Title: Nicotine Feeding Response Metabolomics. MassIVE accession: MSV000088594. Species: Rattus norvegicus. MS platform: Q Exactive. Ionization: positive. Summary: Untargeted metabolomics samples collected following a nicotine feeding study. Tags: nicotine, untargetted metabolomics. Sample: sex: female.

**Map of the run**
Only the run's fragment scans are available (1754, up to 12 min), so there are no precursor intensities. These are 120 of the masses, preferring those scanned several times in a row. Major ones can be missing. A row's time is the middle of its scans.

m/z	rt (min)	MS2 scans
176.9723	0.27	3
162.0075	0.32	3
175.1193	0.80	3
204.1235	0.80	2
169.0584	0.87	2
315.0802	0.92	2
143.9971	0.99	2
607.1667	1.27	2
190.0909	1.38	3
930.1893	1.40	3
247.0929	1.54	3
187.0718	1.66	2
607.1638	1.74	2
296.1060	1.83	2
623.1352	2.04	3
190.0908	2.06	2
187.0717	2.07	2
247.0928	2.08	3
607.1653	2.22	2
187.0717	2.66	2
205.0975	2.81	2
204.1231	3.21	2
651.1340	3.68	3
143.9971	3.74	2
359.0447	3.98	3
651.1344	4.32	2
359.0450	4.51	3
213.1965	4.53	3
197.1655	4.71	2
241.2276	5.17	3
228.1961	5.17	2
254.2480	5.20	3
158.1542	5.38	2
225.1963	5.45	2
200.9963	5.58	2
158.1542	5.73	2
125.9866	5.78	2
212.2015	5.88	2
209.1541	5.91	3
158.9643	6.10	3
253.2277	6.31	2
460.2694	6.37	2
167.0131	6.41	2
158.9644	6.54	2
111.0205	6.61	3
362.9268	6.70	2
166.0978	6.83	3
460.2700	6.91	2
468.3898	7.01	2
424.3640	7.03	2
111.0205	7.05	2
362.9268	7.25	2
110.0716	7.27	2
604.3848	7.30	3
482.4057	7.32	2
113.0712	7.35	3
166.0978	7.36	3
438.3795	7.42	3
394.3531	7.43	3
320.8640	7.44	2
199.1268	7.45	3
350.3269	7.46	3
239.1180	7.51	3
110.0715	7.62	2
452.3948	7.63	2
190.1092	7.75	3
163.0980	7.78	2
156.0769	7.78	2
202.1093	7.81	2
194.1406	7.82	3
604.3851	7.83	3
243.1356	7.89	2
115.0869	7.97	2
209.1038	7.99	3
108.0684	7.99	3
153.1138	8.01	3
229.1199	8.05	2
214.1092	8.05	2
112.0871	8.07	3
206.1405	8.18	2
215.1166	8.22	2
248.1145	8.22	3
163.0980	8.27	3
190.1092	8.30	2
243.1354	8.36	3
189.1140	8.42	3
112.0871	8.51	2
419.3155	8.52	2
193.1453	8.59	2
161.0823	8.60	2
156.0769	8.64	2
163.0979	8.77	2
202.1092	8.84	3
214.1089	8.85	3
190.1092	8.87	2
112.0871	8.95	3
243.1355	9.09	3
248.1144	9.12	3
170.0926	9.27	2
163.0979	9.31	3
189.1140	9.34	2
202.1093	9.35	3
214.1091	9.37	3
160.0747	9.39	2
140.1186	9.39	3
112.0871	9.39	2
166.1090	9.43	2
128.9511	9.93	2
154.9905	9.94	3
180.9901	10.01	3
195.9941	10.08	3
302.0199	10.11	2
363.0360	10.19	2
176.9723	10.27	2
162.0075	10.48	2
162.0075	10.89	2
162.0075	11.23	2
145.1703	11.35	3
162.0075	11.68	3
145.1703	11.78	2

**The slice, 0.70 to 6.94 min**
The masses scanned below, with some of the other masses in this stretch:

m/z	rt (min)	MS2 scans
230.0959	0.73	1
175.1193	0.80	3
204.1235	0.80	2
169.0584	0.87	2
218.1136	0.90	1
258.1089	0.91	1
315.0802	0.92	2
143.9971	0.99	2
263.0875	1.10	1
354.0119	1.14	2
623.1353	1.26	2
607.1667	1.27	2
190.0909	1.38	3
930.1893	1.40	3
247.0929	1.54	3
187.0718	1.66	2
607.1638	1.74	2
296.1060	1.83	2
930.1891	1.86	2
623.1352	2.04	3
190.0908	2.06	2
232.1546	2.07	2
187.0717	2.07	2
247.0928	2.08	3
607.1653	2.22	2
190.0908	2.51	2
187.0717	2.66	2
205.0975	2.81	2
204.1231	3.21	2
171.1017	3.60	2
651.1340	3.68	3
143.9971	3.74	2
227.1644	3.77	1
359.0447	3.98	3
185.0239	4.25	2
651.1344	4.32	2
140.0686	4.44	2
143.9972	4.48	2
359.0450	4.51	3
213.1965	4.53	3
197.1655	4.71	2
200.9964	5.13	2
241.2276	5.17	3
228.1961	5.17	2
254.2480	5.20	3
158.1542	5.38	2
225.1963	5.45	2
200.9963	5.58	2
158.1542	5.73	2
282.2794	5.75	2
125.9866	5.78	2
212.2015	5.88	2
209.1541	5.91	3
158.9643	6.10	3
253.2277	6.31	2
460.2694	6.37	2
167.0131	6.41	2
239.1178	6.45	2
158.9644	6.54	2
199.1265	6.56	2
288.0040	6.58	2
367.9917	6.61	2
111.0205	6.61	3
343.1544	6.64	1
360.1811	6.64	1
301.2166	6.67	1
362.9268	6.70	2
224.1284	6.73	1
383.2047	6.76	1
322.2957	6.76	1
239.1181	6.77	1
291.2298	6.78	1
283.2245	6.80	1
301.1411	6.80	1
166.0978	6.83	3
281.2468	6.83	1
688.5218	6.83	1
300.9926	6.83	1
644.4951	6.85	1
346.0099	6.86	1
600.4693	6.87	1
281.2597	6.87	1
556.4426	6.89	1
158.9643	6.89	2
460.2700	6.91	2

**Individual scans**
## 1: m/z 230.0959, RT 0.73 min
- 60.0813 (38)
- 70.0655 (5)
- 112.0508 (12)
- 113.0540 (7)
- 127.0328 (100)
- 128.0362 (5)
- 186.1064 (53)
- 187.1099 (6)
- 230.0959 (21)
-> [M]+, C9H16N3O2S, C[N+](C)(C)C(Cc1c[nH]c(=S)[nH]1)C(=O)O, Ergothioneine [level 2]. Belongs to Carboxylic acids and derivatives.
Annotated peaks: 60.0813 C3H10N+ protonated trimethylamine; 127.0328 C5H7N2S+; 186.1064 C8H16N3S+ loss of CO2; 230.0959 precursor

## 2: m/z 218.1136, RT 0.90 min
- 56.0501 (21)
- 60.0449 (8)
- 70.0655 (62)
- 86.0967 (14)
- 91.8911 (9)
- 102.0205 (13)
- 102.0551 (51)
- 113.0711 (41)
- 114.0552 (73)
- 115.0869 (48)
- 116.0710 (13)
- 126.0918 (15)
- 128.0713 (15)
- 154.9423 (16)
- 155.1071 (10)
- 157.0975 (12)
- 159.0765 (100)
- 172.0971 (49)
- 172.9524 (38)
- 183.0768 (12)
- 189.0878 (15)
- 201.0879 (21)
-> Ion formula C8H16N3O4+; adduct and structure open. Confidence 1.00. Class: Carboxylic acids and derivatives.
Annotated peaks: 56.0501 C3H6N+; 60.0449 C2H6NO+; 70.0655 C4H8N+; 86.0967 C5H12N+; 102.0551 C4H8NO2+; 113.0711 C5H9N2O+; 114.0552 C5H8NO2+; 115.0869 C5H11N2O+; 116.0710 C5H10NO2+; 126.0918 C7H12NO+ loss of CH4N2O3; 128.0713 C6H10NO2+ loss of C2H6N2O2; 157.0975 C7H13N2O2+ loss of CH3NO2; 159.0765 C6H11N2O3+ loss of C2H5NO; 183.0768 C8H11N2O3+ loss of H2O + NH3; 189.0878 C7H13N2O4+ loss of CH3N; 201.0879 C8H13N2O4+ loss of NH3

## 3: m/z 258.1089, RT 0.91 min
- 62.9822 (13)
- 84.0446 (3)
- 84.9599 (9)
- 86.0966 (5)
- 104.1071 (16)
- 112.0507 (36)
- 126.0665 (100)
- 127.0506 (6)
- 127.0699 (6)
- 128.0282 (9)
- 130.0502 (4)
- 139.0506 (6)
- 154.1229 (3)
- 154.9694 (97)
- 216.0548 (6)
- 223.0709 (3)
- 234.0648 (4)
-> C10H16N3O5+; most likely C10H15N3O5 as [M+H]+. No structure assigned. Confidence 0.92.
Candidates for C10H15N3O5 [M+H]+, with the chance of each: 5-Methylcytidine, Cc1cn(C2OC(CO)C(O)C2O)c(=O)nc1N (0.10); COc1nc(=N)ccn1C1OC(CO)C(O)C1O (0.05); something else (0.85)
Annotated peaks: 86.0966 C5H12N+; 112.0507 C4H6N3O+; 126.0665 C5H8N3O+; 127.0506 C5H7N2O2+; 139.0506 C6H7N2O2+

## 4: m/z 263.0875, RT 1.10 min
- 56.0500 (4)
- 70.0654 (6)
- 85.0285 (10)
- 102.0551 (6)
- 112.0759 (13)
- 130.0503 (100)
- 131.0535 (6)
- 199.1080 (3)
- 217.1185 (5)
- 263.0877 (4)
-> C9H15N2O7+; most likely C9H14N2O7 as [M+H]+. No structure assigned. Confidence 0.89. Class: Carboxylic acids and derivatives.
Annotated peaks: 70.0654 C4H8N+; 85.0285 C4H5O2+; 102.0551 C4H8NO2+; 112.0759 C6H10NO+; 130.0503 C5H8NO3+; 263.0877 precursor

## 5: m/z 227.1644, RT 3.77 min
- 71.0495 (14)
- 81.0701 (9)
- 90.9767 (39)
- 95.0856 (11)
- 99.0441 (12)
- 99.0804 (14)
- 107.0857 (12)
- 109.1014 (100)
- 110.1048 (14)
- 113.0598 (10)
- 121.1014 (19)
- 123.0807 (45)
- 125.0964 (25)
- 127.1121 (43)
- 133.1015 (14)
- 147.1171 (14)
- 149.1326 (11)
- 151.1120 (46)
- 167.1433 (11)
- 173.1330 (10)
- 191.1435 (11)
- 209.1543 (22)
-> C13H23O3+; most likely C13H22O3 as [M+H]+. No structure assigned. Confidence 0.88.
Candidates for C13H22O3 [M+H]+, with the chance of each: 6,6-dimethyl-2,5,10-undecanetrione, CC(=O)CCCC(C)(C)C(=O)CCC(C)=O (0.19); something else (0.81)
Annotated peaks: 71.0495 C4H7O+; 81.0701 C6H9+; 95.0856 C7H11+; 99.0441 C5H7O2+; 99.0804 C6H11O+; 107.0857 C8H11+; 109.1014 C8H13+; 113.0598 C6H9O2+; 121.1014 C9H13+; 123.0807 C8H11O+; 125.0964 C8H13O+; 127.1121 C8H15O+; 133.1015 C10H13+; 147.1171 C11H15+; 149.1326 C11H17+ loss of C2H6O3; 151.1120 C10H15O+ loss of C3H8O2; 167.1433 C11H19O+ loss of C2H4O2; 173.1330 C13H17+ loss of 3 H2O; 191.1435 C13H19O+ loss of 2 H2O; 209.1543 C13H21O2+ loss of H2O

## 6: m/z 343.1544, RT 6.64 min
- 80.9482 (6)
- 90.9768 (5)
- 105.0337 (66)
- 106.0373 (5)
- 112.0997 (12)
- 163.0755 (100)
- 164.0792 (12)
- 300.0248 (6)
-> Ion formula probably C20H23O5+. Another ion of the same compound would help confirm this. Confidence 0.90.
Annotated peaks: 105.0337 C7H5O+; 163.0755 C10H11O2+

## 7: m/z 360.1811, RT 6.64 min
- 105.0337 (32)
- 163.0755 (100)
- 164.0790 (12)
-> [M+NH4]+ of C20H22O5; best candidate, uncertain: Di(propylene glycol) dibenzoate, CC(COCC(C)OC(=O)c1ccccc1)OC(=O)c1ccccc1. Confidence 0.63. Class: Benzene and substituted derivatives.
Candidates for C20H22O5 [M+NH4]+, with the chance of each: Di(propylene glycol) dibenzoate, CC(COCC(C)OC(=O)c1ccccc1)OC(=O)c1ccccc1 (0.63); 2-(2-benzoyloxypropoxy)propyl benzoate, CC(COC(=O)c1ccccc1)OCC(C)OC(=O)c1ccccc1 (0.14); 2-(1-benzoyloxypropan-2-yloxy)propyl benzoate, CC(COC(=O)c1ccccc1)OC(C)COC(=O)c1ccccc1 (0.06); 3-(3-benzoyloxypropoxy)propyl benzoate, O=C(OCCCOCCCOC(=O)c1ccccc1)c1ccccc1 (0.04); something else (0.13)
Annotated peaks: 105.0337 C7H5O+; 163.0755 C10H11O2+

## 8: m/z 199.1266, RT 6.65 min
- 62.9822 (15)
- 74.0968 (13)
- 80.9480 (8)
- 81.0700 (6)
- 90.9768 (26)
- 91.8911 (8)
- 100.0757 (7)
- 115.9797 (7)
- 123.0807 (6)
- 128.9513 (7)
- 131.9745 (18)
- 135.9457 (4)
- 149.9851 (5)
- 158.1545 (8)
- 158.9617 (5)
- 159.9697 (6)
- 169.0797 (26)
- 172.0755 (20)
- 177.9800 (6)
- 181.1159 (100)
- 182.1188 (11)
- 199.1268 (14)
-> Precursor loses H2O to 181.1159. Fragments with one fitting formula: 81.0700 C6H9+, 74.0968 C4H12N+.

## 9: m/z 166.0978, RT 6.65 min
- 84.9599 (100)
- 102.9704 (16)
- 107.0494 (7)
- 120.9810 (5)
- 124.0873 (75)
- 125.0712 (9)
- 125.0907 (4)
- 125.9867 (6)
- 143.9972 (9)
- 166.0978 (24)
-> C8H12N3O+; most likely C8H11N3O as [M+H]+. No structure assigned. Some main peaks are unassigned, so the spectrum may be mixed.

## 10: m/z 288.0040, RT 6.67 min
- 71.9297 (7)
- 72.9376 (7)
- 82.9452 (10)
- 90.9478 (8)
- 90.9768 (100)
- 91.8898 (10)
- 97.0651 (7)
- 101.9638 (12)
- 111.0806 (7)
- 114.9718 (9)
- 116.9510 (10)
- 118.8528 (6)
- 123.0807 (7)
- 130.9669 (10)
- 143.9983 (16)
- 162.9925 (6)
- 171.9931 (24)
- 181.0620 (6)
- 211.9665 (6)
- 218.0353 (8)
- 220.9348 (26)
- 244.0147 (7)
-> Likely inorganic or metal-containing ion. Confidence 0.80.

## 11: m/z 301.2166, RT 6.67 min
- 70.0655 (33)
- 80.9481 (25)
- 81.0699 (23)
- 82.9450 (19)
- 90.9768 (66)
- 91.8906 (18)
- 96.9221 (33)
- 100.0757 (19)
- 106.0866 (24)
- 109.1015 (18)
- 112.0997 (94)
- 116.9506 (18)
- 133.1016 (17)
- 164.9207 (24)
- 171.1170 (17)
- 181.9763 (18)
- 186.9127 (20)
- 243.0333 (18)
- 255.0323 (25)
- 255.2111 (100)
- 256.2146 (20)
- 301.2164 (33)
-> Precursor loses CH2O2 to 255.2111. Fragments with one fitting formula: 171.1170 C13H15+, 133.1016 C10H13+, 109.1015 C8H13+, 81.0699 C6H9+, 70.0655 C4H8N+. Often a marker: 70.0655 (proline immonium); isomers are possible.

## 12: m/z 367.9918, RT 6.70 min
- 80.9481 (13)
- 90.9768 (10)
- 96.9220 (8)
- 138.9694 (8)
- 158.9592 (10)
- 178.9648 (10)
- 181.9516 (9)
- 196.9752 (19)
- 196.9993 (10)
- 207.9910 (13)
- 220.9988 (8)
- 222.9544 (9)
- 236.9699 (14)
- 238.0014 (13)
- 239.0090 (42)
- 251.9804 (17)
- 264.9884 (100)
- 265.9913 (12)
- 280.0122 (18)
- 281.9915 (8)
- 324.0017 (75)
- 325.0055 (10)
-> Likely metal adduct ion. Confidence 0.78.

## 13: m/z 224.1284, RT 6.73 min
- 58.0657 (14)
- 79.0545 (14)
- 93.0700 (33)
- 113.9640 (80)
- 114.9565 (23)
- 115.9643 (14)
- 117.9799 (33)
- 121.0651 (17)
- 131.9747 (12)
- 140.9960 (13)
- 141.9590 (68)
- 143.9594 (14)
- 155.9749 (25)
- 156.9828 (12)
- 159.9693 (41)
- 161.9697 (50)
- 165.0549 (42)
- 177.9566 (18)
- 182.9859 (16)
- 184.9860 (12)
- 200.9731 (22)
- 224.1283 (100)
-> Ion formula probably C12H18NO3+. This spectrum alone may not be enough to confirm it. Some main peaks are unassigned, so the spectrum may be mixed.

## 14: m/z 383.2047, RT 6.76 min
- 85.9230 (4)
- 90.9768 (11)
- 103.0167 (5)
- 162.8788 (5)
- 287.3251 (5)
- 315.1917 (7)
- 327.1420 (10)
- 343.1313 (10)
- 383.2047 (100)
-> Ion formula probably C18H32NaO7+.

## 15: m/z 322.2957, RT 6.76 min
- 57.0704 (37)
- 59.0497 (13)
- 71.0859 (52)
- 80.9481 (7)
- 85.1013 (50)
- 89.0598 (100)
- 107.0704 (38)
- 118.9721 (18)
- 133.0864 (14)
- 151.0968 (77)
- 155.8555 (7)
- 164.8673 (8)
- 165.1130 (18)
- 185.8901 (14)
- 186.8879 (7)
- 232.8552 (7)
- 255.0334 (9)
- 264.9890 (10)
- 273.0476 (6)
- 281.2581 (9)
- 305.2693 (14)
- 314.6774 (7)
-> [M+NH4]+ of C17H36O4; a weak lead is 2-[2-(2-undecoxyethoxy)ethoxy]ethanol, CCCCCCCCCCCOCCOCCOCCO or something close to it. Confidence 0.69. Class: Organooxygen compounds.
Annotated peaks: 57.0704 C4H9+; 59.0497 C3H7O+; 71.0859 C5H11+; 85.1013 C6H13+; 107.0704 C4H11O3+; 151.0968 C6H15O4+; 165.1130 C7H17O4+; 305.2693 C17H37O4+ loss of NH3

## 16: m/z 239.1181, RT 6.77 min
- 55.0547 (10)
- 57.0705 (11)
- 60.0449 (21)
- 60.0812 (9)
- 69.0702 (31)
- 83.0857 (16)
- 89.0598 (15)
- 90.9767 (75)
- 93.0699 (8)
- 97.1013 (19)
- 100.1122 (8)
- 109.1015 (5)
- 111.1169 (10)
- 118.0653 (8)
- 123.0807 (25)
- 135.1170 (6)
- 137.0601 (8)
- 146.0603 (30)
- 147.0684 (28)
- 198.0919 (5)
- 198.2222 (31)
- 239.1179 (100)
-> Ion formula probably C15H15N2O+. This spectrum alone may not be enough to confirm it.

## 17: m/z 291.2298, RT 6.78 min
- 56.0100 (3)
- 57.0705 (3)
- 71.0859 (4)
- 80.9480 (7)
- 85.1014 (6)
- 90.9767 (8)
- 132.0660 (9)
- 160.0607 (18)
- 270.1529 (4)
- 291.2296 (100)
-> Ion formula C17H32NaO2+; adduct and structure open. Another ion of the same compound would help confirm this.

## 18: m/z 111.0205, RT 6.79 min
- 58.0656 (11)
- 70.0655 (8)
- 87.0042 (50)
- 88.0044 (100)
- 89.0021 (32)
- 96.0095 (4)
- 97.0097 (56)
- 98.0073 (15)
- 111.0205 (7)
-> Unknown.

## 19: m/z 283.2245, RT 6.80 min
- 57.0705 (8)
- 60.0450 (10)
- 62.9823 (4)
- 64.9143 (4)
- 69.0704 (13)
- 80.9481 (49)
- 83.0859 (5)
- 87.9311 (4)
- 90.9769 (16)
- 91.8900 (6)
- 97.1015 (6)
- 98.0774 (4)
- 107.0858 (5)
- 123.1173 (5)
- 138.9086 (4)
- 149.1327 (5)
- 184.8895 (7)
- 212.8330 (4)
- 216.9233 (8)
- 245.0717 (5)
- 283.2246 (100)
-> Likely inorganic or metal-containing ion. This scan alone may not settle the call. Confidence 0.78.

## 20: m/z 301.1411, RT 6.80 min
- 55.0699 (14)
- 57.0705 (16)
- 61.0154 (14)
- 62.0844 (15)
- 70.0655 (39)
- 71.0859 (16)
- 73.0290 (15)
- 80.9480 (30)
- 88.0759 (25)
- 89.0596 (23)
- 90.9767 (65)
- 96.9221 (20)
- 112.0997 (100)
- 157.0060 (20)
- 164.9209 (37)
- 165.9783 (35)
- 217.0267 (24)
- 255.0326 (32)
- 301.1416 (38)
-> Fragments with one fitting formula: 89.0596 C4H9O2+, 88.0759 C4H10NO+, 73.0290 C3H5O2+, 71.0859 C5H11+, 70.0655 C4H8N+, 57.0705 C4H9+. Often a marker: 89.0596 (polyethylene glycol unit), 70.0655 (proline immonium); isomers are possible.

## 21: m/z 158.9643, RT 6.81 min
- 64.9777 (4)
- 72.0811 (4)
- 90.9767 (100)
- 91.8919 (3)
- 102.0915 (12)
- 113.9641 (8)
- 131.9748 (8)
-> Likely salt cluster ion. Confidence 0.80.

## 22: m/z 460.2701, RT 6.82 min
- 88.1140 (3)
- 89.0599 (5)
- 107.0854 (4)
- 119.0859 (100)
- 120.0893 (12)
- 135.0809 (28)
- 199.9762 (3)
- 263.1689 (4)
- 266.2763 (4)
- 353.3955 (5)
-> Fragments with one fitting formula: 135.0809 C9H11O+, 119.0859 C9H11+, 89.0599 C4H9O2+.

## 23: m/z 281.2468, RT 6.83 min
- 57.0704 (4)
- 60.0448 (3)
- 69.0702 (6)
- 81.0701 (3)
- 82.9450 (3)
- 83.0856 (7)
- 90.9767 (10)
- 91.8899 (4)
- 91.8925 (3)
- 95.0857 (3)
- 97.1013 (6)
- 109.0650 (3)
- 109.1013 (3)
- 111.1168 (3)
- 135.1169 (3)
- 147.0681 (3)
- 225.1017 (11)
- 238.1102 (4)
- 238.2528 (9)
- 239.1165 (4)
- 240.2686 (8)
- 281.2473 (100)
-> Ion formula probably C18H33O2+. This scan alone may not settle the call.

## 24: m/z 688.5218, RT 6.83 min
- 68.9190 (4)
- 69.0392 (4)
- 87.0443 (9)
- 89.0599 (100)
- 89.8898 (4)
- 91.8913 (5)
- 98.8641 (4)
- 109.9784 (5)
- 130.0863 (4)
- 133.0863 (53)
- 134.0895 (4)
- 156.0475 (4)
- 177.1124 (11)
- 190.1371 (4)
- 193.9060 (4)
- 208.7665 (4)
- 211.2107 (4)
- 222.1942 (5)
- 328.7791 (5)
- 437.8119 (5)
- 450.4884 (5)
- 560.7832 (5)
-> C34H74NO12+; most likely C34H70O12 as [M+NH4]+. No structure assigned. This scan alone may not settle the call. Confidence 0.78.
Candidates for C34H70O12 [M+NH4]+, with the chance of each: CCCCCCCCCCCCOCCOCCOCCOCCOCCOCCOCCOCCOCCOCCOCCO (0.36); something else (0.64)
Annotated peaks: 87.0443 C4H7O2+; 89.0599 C4H9O2+; 133.0863 C6H13O3+; 177.1124 C8H17O4+

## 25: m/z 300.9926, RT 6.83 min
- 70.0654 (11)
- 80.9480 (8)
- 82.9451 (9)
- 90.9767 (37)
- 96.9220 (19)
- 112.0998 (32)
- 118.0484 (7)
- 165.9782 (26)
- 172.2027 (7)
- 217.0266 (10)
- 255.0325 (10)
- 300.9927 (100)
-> Ion formula probably C14H9N2S3+. This scan alone may not settle the call.

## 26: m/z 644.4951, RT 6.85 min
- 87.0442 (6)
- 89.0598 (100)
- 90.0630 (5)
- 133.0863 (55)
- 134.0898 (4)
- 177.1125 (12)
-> C32H70NO11+; most likely C32H66O11 as [M+NH4]+. No structure assigned. Confidence 0.87. Class: Organooxygen compounds.
Candidates for C32H66O11 [M+NH4]+, with the chance of each: CCCCCCCCCCCCOCCOCCOCCOCCOCCOCCOCCOCCOCCOCCO (0.37); CC(C)CC(C)CC(CC(C)C)OCCOCCOCCOCCOCCOCCOCCOCCOCCOCCO (0.06); CCCCCCCCCCC(C)OCCOCCOCCOCCOCCOCCOCCOCCOCCOCCO (in silico) (0.04); something else (0.53)
Annotated peaks: 87.0442 C4H7O2+; 89.0598 C4H9O2+; 133.0863 C6H13O3+; 177.1125 C8H17O4+

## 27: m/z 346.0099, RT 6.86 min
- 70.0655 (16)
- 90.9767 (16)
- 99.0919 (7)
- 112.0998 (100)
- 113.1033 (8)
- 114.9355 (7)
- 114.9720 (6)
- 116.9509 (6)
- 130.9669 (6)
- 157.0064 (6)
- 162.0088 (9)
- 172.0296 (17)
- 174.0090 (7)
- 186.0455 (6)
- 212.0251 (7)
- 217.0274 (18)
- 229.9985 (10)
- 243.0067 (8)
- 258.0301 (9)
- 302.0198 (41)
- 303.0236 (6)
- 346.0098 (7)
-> Precursor loses CO2 to 302.0198. Fragments with one fitting formula: 99.0919 C5H11N2+, 70.0655 C4H8N+. Often a marker: 70.0655 (proline immonium); isomers are possible.

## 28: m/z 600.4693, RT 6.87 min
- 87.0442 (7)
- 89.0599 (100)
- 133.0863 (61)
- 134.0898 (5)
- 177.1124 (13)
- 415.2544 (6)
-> [M+NH4]+ of C30H62O10; probably Polidocanol, CCCCCCCCCCCCOCCOCCOCCOCCOCCOCCOCCOCCOCCO or a near isomer. Confidence 0.85. Class: Organooxygen compounds.
Annotated peaks: 87.0442 C4H7O2+; 89.0599 C4H9O2+; 133.0863 C6H13O3+; 177.1124 C8H17O4+; 415.2544 C18H39O10+

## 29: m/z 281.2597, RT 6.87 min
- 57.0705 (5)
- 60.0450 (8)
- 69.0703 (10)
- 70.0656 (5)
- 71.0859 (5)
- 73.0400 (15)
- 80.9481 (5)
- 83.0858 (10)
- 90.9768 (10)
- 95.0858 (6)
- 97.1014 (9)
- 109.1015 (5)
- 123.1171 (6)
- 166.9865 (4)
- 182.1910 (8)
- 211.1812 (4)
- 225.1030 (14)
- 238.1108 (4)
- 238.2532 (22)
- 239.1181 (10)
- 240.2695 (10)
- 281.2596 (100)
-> C17H33N2O+; most likely C17H32N2O as [M+H]+. No structure assigned. This scan alone may not settle the call. Confidence 0.73.
Annotated peaks: 57.0705 C4H9+; 60.0450 C2H6NO+; 69.0703 C5H9+; 70.0656 C4H8N+; 71.0859 C5H11+; 73.0400 C2H5N2O+; 83.0858 C6H11+; 95.0858 C7H11+; 97.1014 C7H13+; 109.1015 C8H13+; 123.1171 C9H15+; 182.1910 C12H24N+ loss of C5H9NO; 211.1812 C12H23N2O+ loss of C5H10; 238.2532 C16H32N+ loss of HNCO; 281.2596 precursor

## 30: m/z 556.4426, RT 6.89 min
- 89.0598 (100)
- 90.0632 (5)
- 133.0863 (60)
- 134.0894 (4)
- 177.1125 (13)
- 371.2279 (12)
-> [M+NH4]+ of C28H58O9; probably Octaethylene glycol monododecyl ether, CCCCCCCCCCCCOCCOCCOCCOCCOCCOCCOCCOCCO or a near isomer. Confidence 0.74.
Annotated peaks: 89.0598 C4H9O2+; 133.0863 C6H13O3+; 177.1125 C8H17O4+; 371.2279 C16H35O9+

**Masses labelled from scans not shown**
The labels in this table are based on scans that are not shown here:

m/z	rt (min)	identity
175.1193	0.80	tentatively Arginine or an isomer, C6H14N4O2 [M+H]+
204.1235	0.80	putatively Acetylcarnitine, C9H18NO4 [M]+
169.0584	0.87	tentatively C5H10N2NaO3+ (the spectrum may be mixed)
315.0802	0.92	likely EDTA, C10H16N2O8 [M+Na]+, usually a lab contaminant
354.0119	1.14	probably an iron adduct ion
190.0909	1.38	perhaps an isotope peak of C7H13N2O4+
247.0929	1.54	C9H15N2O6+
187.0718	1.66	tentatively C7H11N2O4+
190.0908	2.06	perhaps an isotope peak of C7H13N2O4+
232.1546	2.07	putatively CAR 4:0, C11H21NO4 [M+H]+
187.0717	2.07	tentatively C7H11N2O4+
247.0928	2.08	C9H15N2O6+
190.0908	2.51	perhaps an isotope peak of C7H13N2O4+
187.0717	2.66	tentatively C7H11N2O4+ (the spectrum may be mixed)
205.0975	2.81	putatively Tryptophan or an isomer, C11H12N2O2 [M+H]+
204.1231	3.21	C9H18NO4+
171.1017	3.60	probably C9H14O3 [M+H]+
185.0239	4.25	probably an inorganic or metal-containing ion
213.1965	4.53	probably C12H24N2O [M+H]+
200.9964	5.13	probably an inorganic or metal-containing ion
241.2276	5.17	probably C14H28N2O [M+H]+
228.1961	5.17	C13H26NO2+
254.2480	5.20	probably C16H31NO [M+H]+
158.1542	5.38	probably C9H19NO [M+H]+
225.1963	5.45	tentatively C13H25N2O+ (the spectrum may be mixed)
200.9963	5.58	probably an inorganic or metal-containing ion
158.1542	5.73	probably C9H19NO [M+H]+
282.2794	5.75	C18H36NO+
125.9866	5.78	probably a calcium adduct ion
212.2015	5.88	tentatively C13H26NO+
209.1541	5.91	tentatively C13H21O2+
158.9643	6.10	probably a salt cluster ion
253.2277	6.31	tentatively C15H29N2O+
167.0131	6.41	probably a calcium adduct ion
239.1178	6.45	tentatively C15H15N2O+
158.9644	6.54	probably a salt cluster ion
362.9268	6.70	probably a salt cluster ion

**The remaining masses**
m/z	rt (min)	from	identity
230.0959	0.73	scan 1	putatively Ergothioneine, C9H16N3O2S [M]+
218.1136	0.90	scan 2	C8H16N3O4+
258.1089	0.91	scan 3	probably C10H15N3O5 [M+H]+
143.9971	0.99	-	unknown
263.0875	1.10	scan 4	probably C9H14N2O7 [M+H]+
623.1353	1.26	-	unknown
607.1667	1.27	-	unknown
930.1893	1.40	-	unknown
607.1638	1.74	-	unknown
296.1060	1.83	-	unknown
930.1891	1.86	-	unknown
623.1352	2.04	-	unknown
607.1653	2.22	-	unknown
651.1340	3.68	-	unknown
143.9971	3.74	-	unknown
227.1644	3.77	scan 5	probably C13H22O3 [M+H]+
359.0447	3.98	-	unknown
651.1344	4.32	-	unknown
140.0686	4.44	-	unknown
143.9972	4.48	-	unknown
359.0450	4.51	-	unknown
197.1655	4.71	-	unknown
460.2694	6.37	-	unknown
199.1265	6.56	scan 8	unknown
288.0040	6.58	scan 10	probably an inorganic or metal-containing ion
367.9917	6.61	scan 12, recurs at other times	probably a metal adduct ion (perhaps background, or a peak's tail)
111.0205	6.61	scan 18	unknown
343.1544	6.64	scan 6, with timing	probably [M+H]+ of the molecule that gives 360.1811 (tentatively Di(propylene glycol) dibenzoate), usually a lab contaminant
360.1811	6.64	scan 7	tentatively Di(propylene glycol) dibenzoate, C20H22O5 [M+NH4]+, usually a lab contaminant
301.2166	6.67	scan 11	unknown
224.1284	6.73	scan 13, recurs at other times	tentatively C12H18NO3+ (the spectrum may be mixed) (perhaps background, or a peak's tail)
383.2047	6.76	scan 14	tentatively C18H32NaO7+
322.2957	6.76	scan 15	tentatively 2-[2-(2-undecoxyethoxy)ethoxy]ethanol or an isomer, C17H36O4 [M+NH4]+, usually a lab contaminant
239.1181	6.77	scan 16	tentatively C15H15N2O+
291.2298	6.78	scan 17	probably C17H32NaO2+
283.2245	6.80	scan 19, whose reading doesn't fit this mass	unknown
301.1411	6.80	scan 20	unknown
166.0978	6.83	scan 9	probably C8H11N3O [M+H]+ (the spectrum may be mixed)
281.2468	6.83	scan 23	tentatively C18H33O2+
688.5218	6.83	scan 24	probably C34H70O12 [M+NH4]+, in a PEG-type series, so probably a contaminant
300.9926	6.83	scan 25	tentatively C14H9N2S3+
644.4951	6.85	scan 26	probably C32H66O11 [M+NH4]+, in a PEG-type series, so probably a contaminant
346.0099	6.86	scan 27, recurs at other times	unknown (perhaps background, or a peak's tail)
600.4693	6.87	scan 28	likely Polidocanol or an isomer, C30H62O10 [M+NH4]+, usually a lab contaminant
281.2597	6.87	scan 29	probably C17H32N2O [M+H]+
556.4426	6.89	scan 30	likely Octaethylene glycol monododecyl ether or an isomer, C28H58O9 [M+NH4]+, usually a lab contaminant
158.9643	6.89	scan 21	probably a salt cluster ion
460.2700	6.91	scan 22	unknown

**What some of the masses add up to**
- At 6.64 min, 2 masses probably come from one molecule, tentatively Di(propylene glycol) dibenzoate (C20H22O5), usually a lab contaminant: 360.1811 [M+NH4]+ and 343.1544 [M+H]+.